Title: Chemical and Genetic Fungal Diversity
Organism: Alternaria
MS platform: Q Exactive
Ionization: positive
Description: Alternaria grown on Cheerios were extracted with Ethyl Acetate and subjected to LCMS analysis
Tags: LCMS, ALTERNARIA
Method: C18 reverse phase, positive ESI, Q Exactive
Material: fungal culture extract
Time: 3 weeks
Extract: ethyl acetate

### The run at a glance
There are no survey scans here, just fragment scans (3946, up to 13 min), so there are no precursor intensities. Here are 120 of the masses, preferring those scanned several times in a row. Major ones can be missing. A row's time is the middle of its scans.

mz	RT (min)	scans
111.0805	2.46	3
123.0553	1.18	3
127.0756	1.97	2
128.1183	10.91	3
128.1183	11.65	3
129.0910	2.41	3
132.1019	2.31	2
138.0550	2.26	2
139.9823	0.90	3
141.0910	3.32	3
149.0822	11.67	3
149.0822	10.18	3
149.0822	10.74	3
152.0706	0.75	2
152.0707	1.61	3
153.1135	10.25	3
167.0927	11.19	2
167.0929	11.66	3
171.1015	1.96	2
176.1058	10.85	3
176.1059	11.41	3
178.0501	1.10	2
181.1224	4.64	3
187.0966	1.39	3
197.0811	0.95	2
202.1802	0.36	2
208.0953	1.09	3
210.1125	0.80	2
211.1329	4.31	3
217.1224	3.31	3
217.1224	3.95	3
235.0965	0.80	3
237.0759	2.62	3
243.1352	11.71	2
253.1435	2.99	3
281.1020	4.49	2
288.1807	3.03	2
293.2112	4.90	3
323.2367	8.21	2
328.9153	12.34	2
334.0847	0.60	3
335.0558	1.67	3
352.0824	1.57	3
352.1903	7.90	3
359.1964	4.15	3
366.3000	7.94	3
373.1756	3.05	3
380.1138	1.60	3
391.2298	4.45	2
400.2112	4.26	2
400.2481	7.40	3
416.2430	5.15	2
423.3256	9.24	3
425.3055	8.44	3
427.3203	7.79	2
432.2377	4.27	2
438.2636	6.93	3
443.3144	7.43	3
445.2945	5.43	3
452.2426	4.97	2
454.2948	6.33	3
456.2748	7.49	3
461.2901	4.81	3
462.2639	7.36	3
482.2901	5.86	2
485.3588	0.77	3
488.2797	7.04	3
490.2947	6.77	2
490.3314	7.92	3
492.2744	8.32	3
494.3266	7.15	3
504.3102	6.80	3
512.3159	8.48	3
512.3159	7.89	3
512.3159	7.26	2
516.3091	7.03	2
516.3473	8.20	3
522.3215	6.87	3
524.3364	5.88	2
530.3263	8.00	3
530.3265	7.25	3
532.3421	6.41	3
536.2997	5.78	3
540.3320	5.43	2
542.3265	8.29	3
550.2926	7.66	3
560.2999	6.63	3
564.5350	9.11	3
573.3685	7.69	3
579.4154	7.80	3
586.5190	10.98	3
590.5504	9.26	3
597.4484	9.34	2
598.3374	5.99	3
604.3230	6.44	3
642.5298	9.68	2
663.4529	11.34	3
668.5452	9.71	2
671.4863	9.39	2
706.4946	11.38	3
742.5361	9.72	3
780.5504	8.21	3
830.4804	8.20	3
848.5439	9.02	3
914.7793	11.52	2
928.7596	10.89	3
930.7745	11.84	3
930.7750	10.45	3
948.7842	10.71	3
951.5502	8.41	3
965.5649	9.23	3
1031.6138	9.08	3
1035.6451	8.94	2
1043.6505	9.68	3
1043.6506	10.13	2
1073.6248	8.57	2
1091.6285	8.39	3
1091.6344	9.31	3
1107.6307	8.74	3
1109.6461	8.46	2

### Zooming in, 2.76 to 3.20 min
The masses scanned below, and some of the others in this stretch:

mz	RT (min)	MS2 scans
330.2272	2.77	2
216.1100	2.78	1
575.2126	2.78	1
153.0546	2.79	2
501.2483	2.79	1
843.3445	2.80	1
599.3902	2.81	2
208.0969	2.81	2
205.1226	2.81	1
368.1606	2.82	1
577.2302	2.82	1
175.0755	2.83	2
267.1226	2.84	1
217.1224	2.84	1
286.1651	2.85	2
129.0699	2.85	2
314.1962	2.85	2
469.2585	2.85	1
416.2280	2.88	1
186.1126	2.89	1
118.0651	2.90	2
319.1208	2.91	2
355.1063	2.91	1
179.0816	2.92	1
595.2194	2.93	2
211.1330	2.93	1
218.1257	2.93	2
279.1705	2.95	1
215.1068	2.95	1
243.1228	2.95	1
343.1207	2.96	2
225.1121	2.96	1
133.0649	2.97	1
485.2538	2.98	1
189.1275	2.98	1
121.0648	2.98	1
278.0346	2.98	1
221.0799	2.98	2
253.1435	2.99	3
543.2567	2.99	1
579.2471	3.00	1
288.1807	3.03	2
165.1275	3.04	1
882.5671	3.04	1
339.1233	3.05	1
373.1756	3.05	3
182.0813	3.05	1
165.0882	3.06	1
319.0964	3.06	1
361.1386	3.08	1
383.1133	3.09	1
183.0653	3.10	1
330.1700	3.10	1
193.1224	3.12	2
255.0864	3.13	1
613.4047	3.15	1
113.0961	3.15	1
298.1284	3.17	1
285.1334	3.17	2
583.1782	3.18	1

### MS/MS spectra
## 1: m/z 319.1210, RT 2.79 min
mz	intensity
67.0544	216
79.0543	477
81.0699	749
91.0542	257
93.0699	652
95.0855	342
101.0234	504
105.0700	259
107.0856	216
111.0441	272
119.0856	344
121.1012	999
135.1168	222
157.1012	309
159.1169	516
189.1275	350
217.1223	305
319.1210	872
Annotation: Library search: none. Ranked ion formulas (unconfirmed): C14H23O6S+, score 0.79; C17H20ClN2O2+, score 0.20. If C14H23O6S+: peaks explained: 217.1223 C14H17O2+, 189.1275 C13H17O+, 159.1169 C12H15+, 157.1012 C12H13+, 119.0856 C9H11+, 111.0441 C6H7O2+, 107.0856 C8H11+, 105.0700 C8H9+, 101.0234 C4H5O3+, 95.0855 C7H11+, 93.0699 C7H9+, 91.0542 C7H7+, 81.0699 C6H9+, 79.0543 C6H7+, 67.0544 C5H7+.

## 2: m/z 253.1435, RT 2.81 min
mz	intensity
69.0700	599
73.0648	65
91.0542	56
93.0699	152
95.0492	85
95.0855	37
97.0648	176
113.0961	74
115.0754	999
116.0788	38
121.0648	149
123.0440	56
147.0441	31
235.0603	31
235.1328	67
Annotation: Ion formula C14H21O4+; adduct and structure open. Confidence 0.99.
Peak formulas, by exact mass:
- 69.0700 C5H9+ (C9H12O4 lost)
- 73.0648 C4H9O+ (C10H12O3 lost)
- 91.0542 C7H7+ (C7H14O4 lost)
- 93.0699 C7H9+ (C7H12O4 lost)
- 95.0492 C6H7O+ (C8H14O3 lost)
- 97.0648 C6H9O+ (C8H12O3 lost)
- 113.0961 C7H13O+ (C7H8O3 lost)
- 115.0754 C6H11O2+ (C8H10O2 lost)
- 121.0648 C8H9O+ (C6H12O3 lost)
- 123.0440 C7H7O2+ (C7H14O2 lost)
- 235.1328 C14H19O3+ (H2O lost)

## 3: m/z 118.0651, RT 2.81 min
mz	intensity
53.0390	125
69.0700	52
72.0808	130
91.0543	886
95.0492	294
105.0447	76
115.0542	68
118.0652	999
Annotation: Ion formula C8H8N+; adduct and structure open. Confidence 1.00.
Peak formulas, by exact mass:
- 53.0390 C4H5+ (C4H3N lost)
- 91.0543 C7H7+ (HCN lost)
- 118.0652 C8H8N+ precursor

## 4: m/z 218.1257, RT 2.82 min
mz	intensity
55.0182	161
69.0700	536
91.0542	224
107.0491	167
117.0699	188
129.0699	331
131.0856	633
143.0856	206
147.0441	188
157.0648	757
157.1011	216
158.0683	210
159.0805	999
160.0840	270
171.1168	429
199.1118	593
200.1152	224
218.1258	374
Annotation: Ion formula C14H17O2+; adduct and structure open. What was isolated is the M+1 isotope of that ion. Confidence 0.98.

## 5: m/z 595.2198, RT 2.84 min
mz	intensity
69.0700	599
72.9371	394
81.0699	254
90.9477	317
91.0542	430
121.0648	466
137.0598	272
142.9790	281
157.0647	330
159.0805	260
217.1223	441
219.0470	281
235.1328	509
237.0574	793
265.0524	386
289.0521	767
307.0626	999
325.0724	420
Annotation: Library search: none. No formula scored well. By mass alone: 137.0598 C8H9O2+, 121.0648 C8H9O+, 91.0542 C7H7+, 81.0699 C6H9+, 69.0700 C5H9+. Often a marker: 91.0542 (benzyl or tropylium); isomers are possible.

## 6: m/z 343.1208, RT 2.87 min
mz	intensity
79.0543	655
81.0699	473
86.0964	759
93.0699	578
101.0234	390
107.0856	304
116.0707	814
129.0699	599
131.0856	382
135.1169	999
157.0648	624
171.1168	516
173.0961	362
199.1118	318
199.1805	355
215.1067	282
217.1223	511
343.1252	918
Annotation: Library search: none. Ranked ion formulas (unconfirmed): C19H20ClN2O2+, score 0.54. Top candidate: [M+H]+ of C19H19ClN2O2. If C19H20ClN2O2+: fragment formulas: 217.1223 C14H17O2+, 215.1067 C14H15O2+, 199.1118 C14H15O+, 173.0961 C12H13O+, 171.1168 C13H15+, 157.0648 C11H9O+, 131.0856 C10H11+, 129.0699 C10H9+, 116.0707 C5H10NO2+, 107.0856 C8H11+, 93.0699 C7H9+, 86.0964 C5H12N+, 81.0699 C6H9+, 79.0543 C6H7+.

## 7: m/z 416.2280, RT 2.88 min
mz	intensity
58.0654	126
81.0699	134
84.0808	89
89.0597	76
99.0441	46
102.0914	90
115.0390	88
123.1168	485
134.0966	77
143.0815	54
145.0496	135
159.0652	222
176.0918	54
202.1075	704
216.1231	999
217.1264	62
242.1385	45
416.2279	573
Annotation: C20H34NO8+; most likely C20H33NO8 as [M+H]+. No structure assigned. Confidence 0.95.
Peak formulas, by exact mass:
- 58.0654 C3H8N+
- 81.0699 C6H9+
- 84.0808 C5H10N+
- 89.0597 C4H9O2+
- 99.0441 C5H7O2+
- 102.0914 C5H12NO+
- 115.0390 C5H7O3+
- 123.1168 C9H15+
- 134.0966 C9H12N+
- 145.0496 C6H9O4+
- 159.0652 C7H11O4+
- 176.0918 C7H14NO4+
- 202.1075 C9H16NO4+
- 216.1231 C10H18NO4+
- 242.1385 C12H20NO4+ (C8H14O4 lost)
- 416.2279 C20H34NO8+ precursor

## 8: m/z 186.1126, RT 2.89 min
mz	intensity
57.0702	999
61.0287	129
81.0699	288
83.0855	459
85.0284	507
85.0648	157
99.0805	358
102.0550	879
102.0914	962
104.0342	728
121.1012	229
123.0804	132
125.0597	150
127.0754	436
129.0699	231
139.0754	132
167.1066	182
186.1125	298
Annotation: Ion formula C9H16NO3+; adduct and structure open. Confidence 0.93.
Peak formulas, by exact mass:
- 57.0702 C4H9+ (C5H7NO3 lost)
- 61.0287 C2H5O2+ (C7H11NO lost)
- 81.0699 C6H9+ (C3H7NO3 lost)
- 83.0855 C6H11+ (C3H5NO3 lost)
- 85.0284 C4H5O2+ (C5H11NO lost)
- 85.0648 C5H9O+ (C4H7NO2 lost)
- 99.0805 C6H11O+ (C3H5NO2 lost)
- 102.0550 C4H8NO2+ (C5H8O lost)
- 102.0914 C5H12NO+ (C4H4O2 lost)
- 104.0342 C3H6NO3+ (C6H10 lost)
- 123.0804 C8H11O+ (CH5NO2 lost)
- 125.0597 C7H9O2+ (C2H7NO lost)
- 127.0754 C7H11O2+ (C2H5NO lost)
- 139.0754 C8H11O2+ (CH5NO lost)
- 186.1125 C9H16NO3+ precursor

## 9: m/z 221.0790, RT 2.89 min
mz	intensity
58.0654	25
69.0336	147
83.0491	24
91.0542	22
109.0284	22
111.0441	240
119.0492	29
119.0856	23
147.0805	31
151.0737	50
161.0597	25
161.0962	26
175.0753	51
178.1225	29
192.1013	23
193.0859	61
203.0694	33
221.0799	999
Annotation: Ion formula probably C12H13O4+. Confidence 0.89.
Peak formulas, by exact mass:
- 69.0336 C4H5O+ (C8H8O3 lost)
- 83.0491 C5H7O+ (C7H6O3 lost)
- 91.0542 C7H7+ (C5H6O4 lost)
- 109.0284 C6H5O2+ (C6H8O2 lost)
- 111.0441 C6H7O2+ (C6H6O2 lost)
- 119.0492 C8H7O+ (C4H6O3 lost)
- 119.0856 C9H11+ (C3H2O4 lost)
- 147.0805 C10H11O+ (C2H2O3 lost)
- 161.0597 C10H9O2+ (C2H4O2 lost)
- 175.0753 C11H11O2+ (CH2O2 lost)
- 193.0859 C11H13O3+ (CO lost)
- 203.0694 C12H11O3+ (H2O lost)
- 221.0799 C12H13O4+ precursor

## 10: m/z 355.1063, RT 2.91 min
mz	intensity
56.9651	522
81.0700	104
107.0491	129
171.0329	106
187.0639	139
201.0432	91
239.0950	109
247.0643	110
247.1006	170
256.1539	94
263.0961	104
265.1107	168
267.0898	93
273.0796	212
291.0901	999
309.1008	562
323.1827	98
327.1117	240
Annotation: Probably not a sample metabolite as such: calcium adduct ion, CaC15H23O7+. Confidence 0.53.

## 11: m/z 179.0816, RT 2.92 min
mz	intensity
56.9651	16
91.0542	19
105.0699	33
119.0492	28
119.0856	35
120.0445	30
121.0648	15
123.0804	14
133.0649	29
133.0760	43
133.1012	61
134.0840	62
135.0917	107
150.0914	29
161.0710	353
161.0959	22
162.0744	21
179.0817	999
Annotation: Ion formula C9H11N2O2+; adduct and structure open. Confidence 1.00.
Peak formulas, by exact mass:
- 91.0542 C7H7+ (C2H4N2O2 lost)
- 105.0699 C8H9+ (CH2N2O2 lost)
- 119.0492 C8H7O+ (CH4N2O lost)
- 120.0445 C7H6NO+ (C2H5NO lost)
- 121.0648 C8H9O+ (CH2N2O lost)
- 133.0760 C8H9N2+ (CH2O2 lost)
- 134.0840 C8H10N2+•
- 135.0917 C8H11N2+ (CO2 lost)
- 161.0710 C9H9N2O+ (H2O lost)
- 179.0817 C9H11N2O2+ precursor

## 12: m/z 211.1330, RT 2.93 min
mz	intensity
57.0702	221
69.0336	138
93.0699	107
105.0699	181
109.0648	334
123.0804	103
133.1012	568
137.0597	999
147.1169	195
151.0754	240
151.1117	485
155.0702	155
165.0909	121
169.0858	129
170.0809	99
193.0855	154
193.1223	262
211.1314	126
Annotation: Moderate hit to Jasmonic acid, CCC=CCC1C(=O)CCC1CC(=O)O; C12H18O3 as [M+H]+. The formula is firmer than the structure. (Fatty Acyls).
Peak formulas, by exact mass:
- 57.0702 C4H9+ (C8H10O3 lost)
- 93.0699 C7H9+ (C5H10O3 lost)
- 105.0699 C8H9+ (C4H10O3 lost)
- 109.0648 C7H9O+ (C5H10O2 lost)
- 123.0804 C8H11O+ (C4H8O2 lost)
- 137.0597 C8H9O2+ (C4H10O lost)
- 151.0754 C9H11O2+ (C3H8O lost)
- 151.1117 C10H15O+ (C2H4O2 lost)
- 155.0702 C8H11O3+ (C4H8 lost)
- 169.0858 C9H13O3+ (C3H6 lost)
- 193.1223 C12H17O2+ (H2O lost)
- 211.1314 C12H19O3+ precursor

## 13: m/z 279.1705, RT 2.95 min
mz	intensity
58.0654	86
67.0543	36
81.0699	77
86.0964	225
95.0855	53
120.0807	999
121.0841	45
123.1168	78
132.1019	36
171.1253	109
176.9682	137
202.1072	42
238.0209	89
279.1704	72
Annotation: C15H23N2O3+; most likely C15H22N2O3 as [M+H]+. No structure assigned. Confidence 0.98. Class: Carboxylic acids and derivatives.
Peak formulas, by exact mass:
- 58.0654 C3H8N+
- 81.0699 C6H9+ (C9H14N2O3 lost)
- 86.0964 C5H12N+ (C10H11NO3 lost)
- 95.0855 C7H11+ (C8H12N2O3 lost)
- 120.0807 C8H10N+ (C7H13NO3 lost)
- 123.1168 C9H15+ (C6H8N2O3 lost)
- 279.1704 C15H23N2O3+ precursor

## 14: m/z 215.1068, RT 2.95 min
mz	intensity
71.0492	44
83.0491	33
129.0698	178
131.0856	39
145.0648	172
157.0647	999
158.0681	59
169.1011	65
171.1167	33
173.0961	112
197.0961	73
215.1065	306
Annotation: Ion formula C14H15O2+; adduct and structure open. Confidence 1.00.
Peak formulas, by exact mass:
- 71.0492 C4H7O+ (C10H8O lost)
- 129.0698 C10H9+ (C4H6O2 lost)
- 145.0648 C10H9O+ (C4H6O lost)
- 157.0647 C11H9O+ (C3H6O lost)
- 169.1011 C13H13+ (CH2O2 lost)
- 173.0961 C12H13O+ (C2H2O lost)
- 197.0961 C14H13O+ (H2O lost)
- 215.1065 C14H15O2+ precursor

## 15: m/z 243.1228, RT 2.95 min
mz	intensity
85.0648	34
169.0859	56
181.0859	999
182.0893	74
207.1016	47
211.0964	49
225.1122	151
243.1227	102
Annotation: Ion formula probably C12H19O5+. Confidence 0.69.
Peak formulas, by exact mass:
- 169.0859 C9H13O3+ (C3H6O2 lost)
- 181.0859 C10H13O3+ (C2H6O2 lost)
- 207.1016 C12H15O3+ (2 H2O lost)
- 211.0964 C11H15O4+ (CH4O lost)
- 225.1122 C12H17O4+ (H2O lost)
- 243.1227 C12H19O5+ precursor

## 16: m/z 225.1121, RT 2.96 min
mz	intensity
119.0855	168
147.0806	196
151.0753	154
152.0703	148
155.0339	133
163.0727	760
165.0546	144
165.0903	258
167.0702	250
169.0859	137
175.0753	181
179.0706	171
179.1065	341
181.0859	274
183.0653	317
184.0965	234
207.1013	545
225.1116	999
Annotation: C12H17O4+; most likely C12H16O4 as [M+H]+. No structure assigned. Confidence 0.92.
Peak formulas, by exact mass:
- 119.0855 C9H11+ (C3H6O4 lost)
- 147.0806 C10H11O+ (C2H6O3 lost)
- 151.0753 C9H11O2+ (C3H6O2 lost)
- 155.0339 C7H7O4+ (C5H10 lost)
- 165.0546 C9H9O3+ (C3H8O lost)
- 165.0903 C10H13O2+ (C2H4O2 lost)
- 167.0702 C9H11O3+ (C3H6O lost)
- 169.0859 C9H13O3+ (C3H4O lost)
- 175.0753 C11H11O2+
- 179.0706 C10H11O3+ (C2H6O lost)
- 179.1065 C11H15O2+ (CH2O2 lost)
- 181.0859 C10H13O3+ (C2H4O lost)
- 183.0653 C9H11O4+ (C3H6 lost)
- 207.1013 C12H15O3+ (H2O lost)
- 225.1116 C12H17O4+ precursor

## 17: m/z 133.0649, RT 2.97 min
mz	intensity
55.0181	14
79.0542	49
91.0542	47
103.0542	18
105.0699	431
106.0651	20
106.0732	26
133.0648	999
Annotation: Ion formula C9H9O+; adduct and structure open. Possibly formed in the source. Confidence 1.00.
Peak formulas, by exact mass:
- 79.0542 C6H7+ (C3H2O lost)
- 91.0542 C7H7+ (C2H2O lost)
- 103.0542 C8H7+ (CH2O lost)
- 105.0699 C8H9+ (CO lost)
- 133.0648 C9H9O+ precursor

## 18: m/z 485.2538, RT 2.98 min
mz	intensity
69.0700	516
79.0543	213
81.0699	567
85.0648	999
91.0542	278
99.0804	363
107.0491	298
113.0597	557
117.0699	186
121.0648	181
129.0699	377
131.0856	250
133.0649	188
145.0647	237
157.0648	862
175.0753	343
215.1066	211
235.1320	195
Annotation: Ion formula probably C28H37O7+. Confidence 0.77.
Peak formulas, by exact mass:
- 69.0700 C5H9+
- 79.0543 C6H7+
- 81.0699 C6H9+
- 85.0648 C5H9O+
- 91.0542 C7H7+
- 99.0804 C6H11O+
- 107.0491 C7H7O+
- 113.0597 C6H9O2+
- 117.0699 C9H9+
- 121.0648 C8H9O+
- 129.0699 C10H9+
- 131.0856 C10H11+
- 133.0649 C9H9O+
- 145.0647 C10H9O+
- 157.0648 C11H9O+
- 175.0753 C11H11O2+
- 215.1066 C14H15O2+
- 235.1320 C14H19O3+

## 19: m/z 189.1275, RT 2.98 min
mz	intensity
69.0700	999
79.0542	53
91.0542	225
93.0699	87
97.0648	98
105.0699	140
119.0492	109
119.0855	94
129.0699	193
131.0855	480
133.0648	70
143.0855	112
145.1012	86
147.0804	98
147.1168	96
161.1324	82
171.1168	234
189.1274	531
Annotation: Ion formula C13H17O+; adduct and structure open. Confidence 0.98.
Peak formulas, by exact mass:
- 69.0700 C5H9+ (C8H8O lost)
- 79.0542 C6H7+ (C7H10O lost)
- 91.0542 C7H7+ (C6H10O lost)
- 93.0699 C7H9+ (C6H8O lost)
- 97.0648 C6H9O+ (C7H8 lost)
- 105.0699 C8H9+ (C5H8O lost)
- 119.0492 C8H7O+ (C5H10 lost)
- 119.0855 C9H11+ (C4H6O lost)
- 129.0699 C10H9+ (C3H8O lost)
- 131.0855 C10H11+ (C3H6O lost)
- 133.0648 C9H9O+ (C4H8 lost)
- 143.0855 C11H11+ (C2H6O lost)
- 145.1012 C11H13+ (C2H4O lost)
- 147.0804 C10H11O+ (C3H6 lost)
- 161.1324 C12H17+ (CO lost)
- 171.1168 C13H15+ (H2O lost)
- 189.1274 C13H17O+ precursor

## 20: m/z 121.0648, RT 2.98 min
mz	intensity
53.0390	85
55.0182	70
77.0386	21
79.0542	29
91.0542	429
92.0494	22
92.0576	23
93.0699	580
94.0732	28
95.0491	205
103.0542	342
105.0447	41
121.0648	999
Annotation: Ion formula C8H9O+; adduct and structure open. Confidence 1.00. Class: Benzene and substituted derivatives.
Peak formulas, by exact mass:
- 53.0390 C4H5+ (C4H4O lost)
- 55.0182 C3H3O+ (C5H6 lost)
- 79.0542 C6H7+ (C2H2O lost)
- 91.0542 C7H7+ (CH2O lost)
- 93.0699 C7H9+ (CO lost)
- 95.0491 C6H7O+ (C2H2 lost)
- 103.0542 C8H7+ (H2O lost)
- 121.0648 C8H9O+ precursor

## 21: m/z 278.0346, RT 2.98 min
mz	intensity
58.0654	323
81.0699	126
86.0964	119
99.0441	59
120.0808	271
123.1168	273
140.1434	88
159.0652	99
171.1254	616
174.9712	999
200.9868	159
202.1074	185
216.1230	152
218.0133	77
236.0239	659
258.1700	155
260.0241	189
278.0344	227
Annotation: C11H14Cl2NO3+; most likely C11H13Cl2NO3 as [M+H]+. No structure assigned. Confidence 0.91.
Peak formulas, by exact mass:
- 58.0654 C3H8N+
- 81.0699 C6H9+ (C5H5Cl2NO3 lost)
- 86.0964 C5H12N+ (C6H2Cl2O3 lost)
- 99.0441 C5H7O2+ (C6H7Cl2NO lost)
- 120.0808 C8H10N+ (C3H4Cl2O3 lost)
- 174.9712 C7H5Cl2O+ (C4H9NO2 lost)
- 200.9868 C9H7Cl2O+ (C2H7NO2 lost)
- 218.0133 C9H10Cl2NO+ (C2H4O2 lost)
- 236.0239 C9H12Cl2NO2+ (C2H2O lost)
- 260.0241 C11H12Cl2NO2+ (H2O lost)
- 278.0344 C11H14Cl2NO3+ precursor

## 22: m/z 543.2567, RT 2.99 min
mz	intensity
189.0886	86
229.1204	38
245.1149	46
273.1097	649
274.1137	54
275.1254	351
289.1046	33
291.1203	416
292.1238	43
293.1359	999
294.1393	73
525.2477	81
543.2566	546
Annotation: C28H40NaO9+; most likely C28H40O9 as [M+Na]+. No structure assigned. Confidence 0.98.
Peak formulas, by exact mass:
- 189.0886 C10H14NaO2+
- 245.1149 C13H18NaO3+
- 273.1097 C14H18NaO4+
- 275.1254 C14H20NaO4+
- 291.1203 C14H20NaO5+
- 293.1359 C14H22NaO5+
- 525.2477 C28H38NaO8+ (H2O lost)
- 543.2566 C28H40NaO9+ precursor

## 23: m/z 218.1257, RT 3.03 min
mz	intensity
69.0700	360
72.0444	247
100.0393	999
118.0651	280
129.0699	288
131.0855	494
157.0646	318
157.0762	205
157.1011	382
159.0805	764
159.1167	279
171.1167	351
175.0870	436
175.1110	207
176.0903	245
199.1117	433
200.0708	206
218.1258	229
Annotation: Ion formula probably C14H17O2+. What was isolated is the M+1 isotope of that ion. Confidence 0.89.

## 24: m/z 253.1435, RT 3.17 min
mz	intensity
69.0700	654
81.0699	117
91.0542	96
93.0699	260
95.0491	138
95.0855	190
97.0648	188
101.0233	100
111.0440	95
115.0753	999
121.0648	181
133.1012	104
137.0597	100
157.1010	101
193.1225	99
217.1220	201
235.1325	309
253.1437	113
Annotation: Ion formula C14H21O4+; adduct and structure open. Confidence 0.99.
Peak formulas, by exact mass:
- 69.0700 C5H9+ (C9H12O4 lost)
- 81.0699 C6H9+ (C8H12O4 lost)
- 91.0542 C7H7+ (C7H14O4 lost)
- 93.0699 C7H9+ (C7H12O4 lost)
- 95.0491 C6H7O+ (C8H14O3 lost)
- 95.0855 C7H11+ (C7H10O4 lost)
- 97.0648 C6H9O+ (C8H12O3 lost)
- 101.0233 C4H5O3+ (C10H16O lost)
- 111.0440 C6H7O2+ (C8H14O2 lost)
- 115.0753 C6H11O2+ (C8H10O2 lost)
- 121.0648 C8H9O+ (C6H12O3 lost)
- 137.0597 C8H9O2+ (C6H12O2 lost)
- 157.1010 C12H13+
- 193.1225 C12H17O2+ (C2H4O2 lost)
- 217.1220 C14H17O2+ (2 H2O lost)
- 235.1325 C14H19O3+ (H2O lost)
- 253.1437 C14H21O4+ precursor

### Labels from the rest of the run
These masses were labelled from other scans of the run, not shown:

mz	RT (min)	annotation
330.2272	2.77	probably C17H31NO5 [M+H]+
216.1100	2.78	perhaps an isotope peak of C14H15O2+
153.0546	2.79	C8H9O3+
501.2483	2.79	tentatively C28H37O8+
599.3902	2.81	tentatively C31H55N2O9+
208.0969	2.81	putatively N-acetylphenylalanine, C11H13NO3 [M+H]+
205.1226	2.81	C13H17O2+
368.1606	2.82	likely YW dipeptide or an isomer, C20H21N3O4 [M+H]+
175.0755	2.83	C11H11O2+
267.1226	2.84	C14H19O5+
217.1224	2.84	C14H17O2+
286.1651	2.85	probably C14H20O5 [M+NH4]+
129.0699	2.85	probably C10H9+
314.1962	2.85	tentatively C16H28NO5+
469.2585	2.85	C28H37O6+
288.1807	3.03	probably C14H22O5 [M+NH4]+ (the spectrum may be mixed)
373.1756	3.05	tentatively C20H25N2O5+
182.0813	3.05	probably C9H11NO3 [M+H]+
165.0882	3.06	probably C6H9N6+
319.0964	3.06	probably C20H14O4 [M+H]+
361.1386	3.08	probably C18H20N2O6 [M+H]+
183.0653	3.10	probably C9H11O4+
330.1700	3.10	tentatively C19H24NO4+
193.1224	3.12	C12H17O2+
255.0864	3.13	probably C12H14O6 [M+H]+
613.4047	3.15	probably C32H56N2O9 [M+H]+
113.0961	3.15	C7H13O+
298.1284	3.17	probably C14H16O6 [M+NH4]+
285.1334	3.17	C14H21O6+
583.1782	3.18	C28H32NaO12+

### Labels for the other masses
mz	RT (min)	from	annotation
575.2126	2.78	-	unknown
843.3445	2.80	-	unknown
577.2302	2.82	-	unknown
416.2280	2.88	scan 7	probably C20H33NO8 [M+H]+
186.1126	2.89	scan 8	C9H16NO3+
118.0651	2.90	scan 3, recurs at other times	C8H8N+ (perhaps background, or a peak's tail)
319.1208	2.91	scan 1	unknown
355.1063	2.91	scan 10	probably a calcium adduct ion
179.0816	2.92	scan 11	C9H11N2O2+
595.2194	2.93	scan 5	unknown
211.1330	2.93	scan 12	tentatively Jasmonic acid or an isomer, C12H18O3 [M+H]+
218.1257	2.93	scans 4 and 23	perhaps an isotope peak of C14H17O2+
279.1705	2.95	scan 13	probably C15H22N2O3 [M+H]+
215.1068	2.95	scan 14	C14H15O2+
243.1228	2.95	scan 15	tentatively C12H19O5+
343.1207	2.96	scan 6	unknown
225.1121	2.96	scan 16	probably C12H16O4 [M+H]+
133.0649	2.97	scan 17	C9H9O+
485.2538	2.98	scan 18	tentatively C28H37O7+
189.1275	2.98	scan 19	C13H17O+
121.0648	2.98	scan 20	C8H9O+
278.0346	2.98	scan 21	probably C11H13Cl2NO3 [M+H]+
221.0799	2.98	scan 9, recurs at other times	tentatively C12H13O4+ (perhaps background, or a peak's tail)
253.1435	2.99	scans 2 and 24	C14H21O4+
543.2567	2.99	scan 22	probably C28H40O9 [M+Na]+
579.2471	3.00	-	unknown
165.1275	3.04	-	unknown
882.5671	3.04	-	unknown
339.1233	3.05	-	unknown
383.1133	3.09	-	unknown